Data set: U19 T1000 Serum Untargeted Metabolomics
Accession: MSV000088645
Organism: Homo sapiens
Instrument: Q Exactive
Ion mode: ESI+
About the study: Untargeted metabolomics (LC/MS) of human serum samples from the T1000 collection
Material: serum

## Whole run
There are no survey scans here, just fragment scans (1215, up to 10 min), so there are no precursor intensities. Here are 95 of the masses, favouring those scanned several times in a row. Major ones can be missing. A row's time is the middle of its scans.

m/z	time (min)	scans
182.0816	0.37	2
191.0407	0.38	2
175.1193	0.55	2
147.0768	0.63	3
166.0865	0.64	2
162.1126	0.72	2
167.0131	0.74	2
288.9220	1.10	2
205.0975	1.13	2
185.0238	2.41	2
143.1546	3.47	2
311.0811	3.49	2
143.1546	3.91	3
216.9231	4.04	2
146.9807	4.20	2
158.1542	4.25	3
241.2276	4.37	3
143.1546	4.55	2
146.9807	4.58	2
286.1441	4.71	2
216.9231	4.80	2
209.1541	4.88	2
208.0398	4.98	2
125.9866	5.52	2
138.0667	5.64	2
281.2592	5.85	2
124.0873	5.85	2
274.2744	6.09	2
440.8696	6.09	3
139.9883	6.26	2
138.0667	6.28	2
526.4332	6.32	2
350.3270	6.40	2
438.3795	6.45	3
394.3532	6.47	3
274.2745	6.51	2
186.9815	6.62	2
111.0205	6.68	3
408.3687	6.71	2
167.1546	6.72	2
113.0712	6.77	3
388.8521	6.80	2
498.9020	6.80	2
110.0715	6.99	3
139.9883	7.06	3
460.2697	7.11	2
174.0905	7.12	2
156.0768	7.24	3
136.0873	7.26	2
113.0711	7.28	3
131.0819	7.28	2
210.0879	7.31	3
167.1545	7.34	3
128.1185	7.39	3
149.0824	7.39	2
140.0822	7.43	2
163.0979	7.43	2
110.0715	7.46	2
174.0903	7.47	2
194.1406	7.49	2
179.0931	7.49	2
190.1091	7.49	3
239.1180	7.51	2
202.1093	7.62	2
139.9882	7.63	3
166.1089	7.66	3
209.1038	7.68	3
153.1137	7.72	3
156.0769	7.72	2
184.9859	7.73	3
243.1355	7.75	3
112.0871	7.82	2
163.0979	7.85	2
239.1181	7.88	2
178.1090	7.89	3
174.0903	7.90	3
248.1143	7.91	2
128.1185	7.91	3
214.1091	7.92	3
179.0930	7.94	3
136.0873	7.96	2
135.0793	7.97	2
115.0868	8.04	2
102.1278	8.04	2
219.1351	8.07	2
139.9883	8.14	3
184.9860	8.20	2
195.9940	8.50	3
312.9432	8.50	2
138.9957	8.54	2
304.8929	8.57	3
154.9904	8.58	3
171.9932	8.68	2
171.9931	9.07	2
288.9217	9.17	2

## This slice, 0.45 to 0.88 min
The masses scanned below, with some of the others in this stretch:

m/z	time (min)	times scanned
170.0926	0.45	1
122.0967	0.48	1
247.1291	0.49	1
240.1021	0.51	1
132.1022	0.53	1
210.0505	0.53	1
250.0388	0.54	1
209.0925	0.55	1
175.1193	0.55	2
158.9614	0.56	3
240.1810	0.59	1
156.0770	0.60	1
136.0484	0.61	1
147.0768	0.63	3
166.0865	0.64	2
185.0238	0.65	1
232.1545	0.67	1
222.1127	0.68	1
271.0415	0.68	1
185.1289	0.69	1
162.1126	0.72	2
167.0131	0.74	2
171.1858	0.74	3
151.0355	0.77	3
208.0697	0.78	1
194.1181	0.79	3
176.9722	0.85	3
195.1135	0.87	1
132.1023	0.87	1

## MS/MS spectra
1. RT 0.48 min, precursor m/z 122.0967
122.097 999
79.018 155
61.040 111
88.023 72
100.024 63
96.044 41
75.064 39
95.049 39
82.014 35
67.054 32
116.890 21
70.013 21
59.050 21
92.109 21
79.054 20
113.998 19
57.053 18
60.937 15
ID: Ion formula probably C8H12N+. This scan alone may not settle the call.

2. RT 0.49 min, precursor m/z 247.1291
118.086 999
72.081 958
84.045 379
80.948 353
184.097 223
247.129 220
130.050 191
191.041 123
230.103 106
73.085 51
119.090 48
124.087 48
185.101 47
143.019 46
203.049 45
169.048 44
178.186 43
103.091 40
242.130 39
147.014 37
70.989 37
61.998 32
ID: Tentatively gamma-glutamylvaline, CC(C)C(NC(=O)CCC(N)C(=O)O)C(=O)O (C10H18N2O5, [M+H]+). Likely class: Carboxylic acids and derivatives.
Chance of each structure for C10H18N2O5 [M+H]+: gamma-glutamylvaline, CC(C)C(NC(=O)CCC(N)C(=O)O)C(=O)O (0.68); 2-amino-5-[[(1S)-1-carboxybutyl]amino]-5-oxopentanoic acid, CCCC(NC(=O)CCC(N)C(=O)O)C(=O)O (0.04); none of these (0.28)
Peak assignments: 72.081 = C4H10N+; 84.045 = C4H6NO+; 118.086 = C5H12NO2+; 130.050 = C5H8NO3+; 184.097 = C9H14NO3+ loss of CH5NO2; 230.103 = C10H16NO5+ loss of NH3; 247.129 = precursor

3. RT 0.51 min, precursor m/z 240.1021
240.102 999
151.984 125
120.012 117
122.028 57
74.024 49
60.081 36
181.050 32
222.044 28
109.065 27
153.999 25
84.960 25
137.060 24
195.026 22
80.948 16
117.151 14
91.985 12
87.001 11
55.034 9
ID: Small ions: 137.060 C8H9O2+, 74.024 C2H4NO2+, 60.081 C3H10N+.

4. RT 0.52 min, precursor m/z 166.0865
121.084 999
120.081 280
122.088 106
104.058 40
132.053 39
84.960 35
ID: The ion is C9H12NO2+. Much of the strong signal is not assigned to this ion.

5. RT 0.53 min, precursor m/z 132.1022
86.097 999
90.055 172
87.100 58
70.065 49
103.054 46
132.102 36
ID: Tentatively Leucine, CC(C)CC(N)C(=O)O or a related isomer (C6H13NO2, [M+H]+). Likely class: Carboxylic acids and derivatives.
Peak assignments: 70.065 = C4H8N+ loss of C2H6O2; 86.097 = C5H12N+ loss of CH2O2; 90.055 = C3H8NO2+ loss of C3H6; 132.102 = precursor

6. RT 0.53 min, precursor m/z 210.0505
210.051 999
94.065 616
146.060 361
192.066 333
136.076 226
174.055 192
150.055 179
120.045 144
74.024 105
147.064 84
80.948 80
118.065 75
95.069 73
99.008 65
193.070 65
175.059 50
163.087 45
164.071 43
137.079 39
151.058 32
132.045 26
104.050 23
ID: Small ions: 99.008 C4H3O3+, 74.024 C2H4NO2+.

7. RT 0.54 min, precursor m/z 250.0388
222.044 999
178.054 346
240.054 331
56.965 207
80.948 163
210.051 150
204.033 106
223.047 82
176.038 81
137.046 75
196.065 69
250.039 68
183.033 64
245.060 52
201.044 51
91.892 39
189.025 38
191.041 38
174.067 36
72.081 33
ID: Likely calcium adduct ion: CaC10H12NO4+.

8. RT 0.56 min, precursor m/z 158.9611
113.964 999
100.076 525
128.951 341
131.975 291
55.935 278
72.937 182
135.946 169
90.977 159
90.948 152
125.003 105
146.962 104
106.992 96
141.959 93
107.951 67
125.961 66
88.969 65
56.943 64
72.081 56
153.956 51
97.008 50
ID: Likely inorganic or metal-containing ion.

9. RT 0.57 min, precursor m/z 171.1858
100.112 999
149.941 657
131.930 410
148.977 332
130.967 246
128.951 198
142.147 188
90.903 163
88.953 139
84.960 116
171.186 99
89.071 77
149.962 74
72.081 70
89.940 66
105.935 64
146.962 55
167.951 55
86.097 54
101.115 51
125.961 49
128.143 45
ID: C10H23N2+; most likely C10H22N2 as [M+H]+. No structure assigned. Much of the strong signal is not assigned to this ion.

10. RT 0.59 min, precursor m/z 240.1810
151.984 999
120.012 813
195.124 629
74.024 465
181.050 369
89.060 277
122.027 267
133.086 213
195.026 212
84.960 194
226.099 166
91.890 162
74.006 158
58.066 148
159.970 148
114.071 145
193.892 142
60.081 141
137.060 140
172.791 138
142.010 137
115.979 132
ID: Ion formula probably C10H26NO5+.

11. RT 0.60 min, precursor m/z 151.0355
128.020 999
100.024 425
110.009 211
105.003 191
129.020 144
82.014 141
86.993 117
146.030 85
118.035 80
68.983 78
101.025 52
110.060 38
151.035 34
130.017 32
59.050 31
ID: Likely magnesium adduct ion: MgC5H7N2O2+.

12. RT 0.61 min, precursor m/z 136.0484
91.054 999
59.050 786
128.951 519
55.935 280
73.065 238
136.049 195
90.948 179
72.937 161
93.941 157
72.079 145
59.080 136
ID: Ion formula probably C4H7N3NaO+. This ion alone may not settle the call.

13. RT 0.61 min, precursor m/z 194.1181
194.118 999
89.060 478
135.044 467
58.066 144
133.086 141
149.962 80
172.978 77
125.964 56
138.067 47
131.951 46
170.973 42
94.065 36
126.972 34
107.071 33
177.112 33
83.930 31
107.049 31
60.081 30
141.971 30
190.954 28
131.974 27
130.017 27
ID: The ion is C11H16NO2+. This scan alone may not settle the call.
Chance of each structure: (3-carboxyphenyl)methyl-trimethylazanium, C[N+](C)(C)Cc1cccc(C(=O)O)c1 as [M]+ (0.20); (4-carboxyphenyl)methyl-trimethylazanium, C[N+](C)(C)Cc1ccc(C(=O)O)cc1 as [M]+ (0.15); 1,3-Benzodioxolylbutanamine, CCC(N)Cc1ccc2c(c1)OCO2 as [M+H]+ (0.10); none of these (0.55)
Peak assignments: 58.066 = C3H8N+; 60.081 = C3H10N+; 94.065 = C6H8N+; 107.049 = C7H7O+ loss of C4H9NO; 135.044 = C8H7O2+ loss of C3H9N; 194.118 = precursor

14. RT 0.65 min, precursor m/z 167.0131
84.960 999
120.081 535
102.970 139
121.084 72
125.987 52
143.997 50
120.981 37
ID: Likely calcium adduct ion: CaC5H7N2O2+.

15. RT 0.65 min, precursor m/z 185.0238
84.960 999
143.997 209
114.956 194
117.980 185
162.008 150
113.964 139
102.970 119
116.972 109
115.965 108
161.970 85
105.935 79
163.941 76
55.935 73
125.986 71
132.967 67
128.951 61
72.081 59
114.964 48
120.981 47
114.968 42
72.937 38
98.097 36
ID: Likely inorganic or metal-containing ion.

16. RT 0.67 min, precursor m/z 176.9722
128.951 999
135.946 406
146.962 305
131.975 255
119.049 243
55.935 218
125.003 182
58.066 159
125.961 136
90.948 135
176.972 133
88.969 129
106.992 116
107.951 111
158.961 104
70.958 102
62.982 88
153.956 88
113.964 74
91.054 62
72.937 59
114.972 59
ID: Likely inorganic or metal-containing ion.

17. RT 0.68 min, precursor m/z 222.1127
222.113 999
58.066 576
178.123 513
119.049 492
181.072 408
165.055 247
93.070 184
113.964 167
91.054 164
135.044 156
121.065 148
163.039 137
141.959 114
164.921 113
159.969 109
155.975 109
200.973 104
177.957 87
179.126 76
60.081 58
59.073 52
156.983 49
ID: C12H16NO3+; most likely C12H15NO3 as [M+H]+. No structure assigned.
Peak assignments: 58.066 = C3H8N+; 60.081 = C3H10N+; 91.054 = C7H7+; 93.070 = C7H9+; 119.049 = C8H7O+; 121.065 = C8H9O+; 135.044 = C8H7O2+ loss of C4H9NO; 163.039 = C9H7O3+ loss of C3H9N; 165.055 = C9H9O3+ loss of C3H7N; 178.123 = C11H16NO+ loss of CO2; 222.113 = precursor

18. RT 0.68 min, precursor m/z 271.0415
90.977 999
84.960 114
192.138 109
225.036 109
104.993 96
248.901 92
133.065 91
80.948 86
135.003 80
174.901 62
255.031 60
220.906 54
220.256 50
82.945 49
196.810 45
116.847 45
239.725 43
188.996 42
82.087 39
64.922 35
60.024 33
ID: Likely inorganic or metal-containing ion.

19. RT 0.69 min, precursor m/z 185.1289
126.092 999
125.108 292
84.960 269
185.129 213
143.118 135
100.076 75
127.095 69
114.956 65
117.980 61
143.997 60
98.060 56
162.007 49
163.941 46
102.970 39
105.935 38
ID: Tentatively N-[3-(2-oxopyrrolidin-1-yl)propyl]acetamide, CC(=O)NCCCN1CCCC1=O (C9H16N2O2, [M+H]+).
Chance of each structure for C9H16N2O2 [M+H]+: N-[3-(2-oxopyrrolidin-1-yl)propyl]acetamide, CC(=O)NCCCN1CCCC1=O (0.51); none of these (0.49)
Peak assignments: 98.060 = C5H8NO+ loss of C4H9NO; 100.076 = C5H10NO+ loss of C4H7NO; 125.108 = C7H13N2+ loss of C2H4O2; 126.092 = C7H12NO+ loss of C2H5NO; 143.118 = C7H15N2O+ loss of C2H2O; 185.129 = precursor

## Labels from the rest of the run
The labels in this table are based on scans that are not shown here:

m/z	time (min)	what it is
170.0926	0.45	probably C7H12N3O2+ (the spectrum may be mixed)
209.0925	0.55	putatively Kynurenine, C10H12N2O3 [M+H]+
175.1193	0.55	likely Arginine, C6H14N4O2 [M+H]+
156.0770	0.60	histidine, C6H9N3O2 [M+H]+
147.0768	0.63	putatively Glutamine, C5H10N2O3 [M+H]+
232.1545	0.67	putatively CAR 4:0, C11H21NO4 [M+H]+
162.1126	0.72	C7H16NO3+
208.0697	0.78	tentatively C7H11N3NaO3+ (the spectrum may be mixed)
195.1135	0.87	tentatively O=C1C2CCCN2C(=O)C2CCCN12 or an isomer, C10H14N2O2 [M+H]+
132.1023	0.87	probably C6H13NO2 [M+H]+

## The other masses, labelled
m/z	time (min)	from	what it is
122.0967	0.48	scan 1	tentatively C8H12N+
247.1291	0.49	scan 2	tentatively gamma-glutamylvaline, C10H18N2O5 [M+H]+
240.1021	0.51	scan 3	unknown
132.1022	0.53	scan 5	tentatively Leucine or an isomer, C6H13NO2 [M+H]+
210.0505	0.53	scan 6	unknown
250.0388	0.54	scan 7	probably a calcium adduct ion
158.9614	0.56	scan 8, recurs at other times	probably an inorganic or metal-containing ion (perhaps background, or a peak's tail)
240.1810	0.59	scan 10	tentatively C10H26NO5+
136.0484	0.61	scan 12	tentatively C4H7N3NaO+
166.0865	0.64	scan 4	probably C9H12NO2+ (the spectrum may be mixed)
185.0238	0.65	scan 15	probably an inorganic or metal-containing ion
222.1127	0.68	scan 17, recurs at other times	probably C12H15NO3 [M+H]+ (perhaps background, or a peak's tail)
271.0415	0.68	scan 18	probably an inorganic or metal-containing ion
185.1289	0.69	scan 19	tentatively N-[3-(2-oxopyrrolidin-1-yl)propyl]acetamide, C9H16N2O2 [M+H]+
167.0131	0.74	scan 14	probably a calcium adduct ion
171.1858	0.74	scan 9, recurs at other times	probably C10H22N2 [M+H]+ (the spectrum may be mixed) (perhaps background, or a peak's tail)
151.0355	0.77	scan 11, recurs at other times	probably a magnesium adduct ion (perhaps background, or a peak's tail)
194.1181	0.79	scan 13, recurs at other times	probably C11H16NO2+ (perhaps background, or a peak's tail)
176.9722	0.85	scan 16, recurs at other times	probably an inorganic or metal-containing ion (perhaps background, or a peak's tail)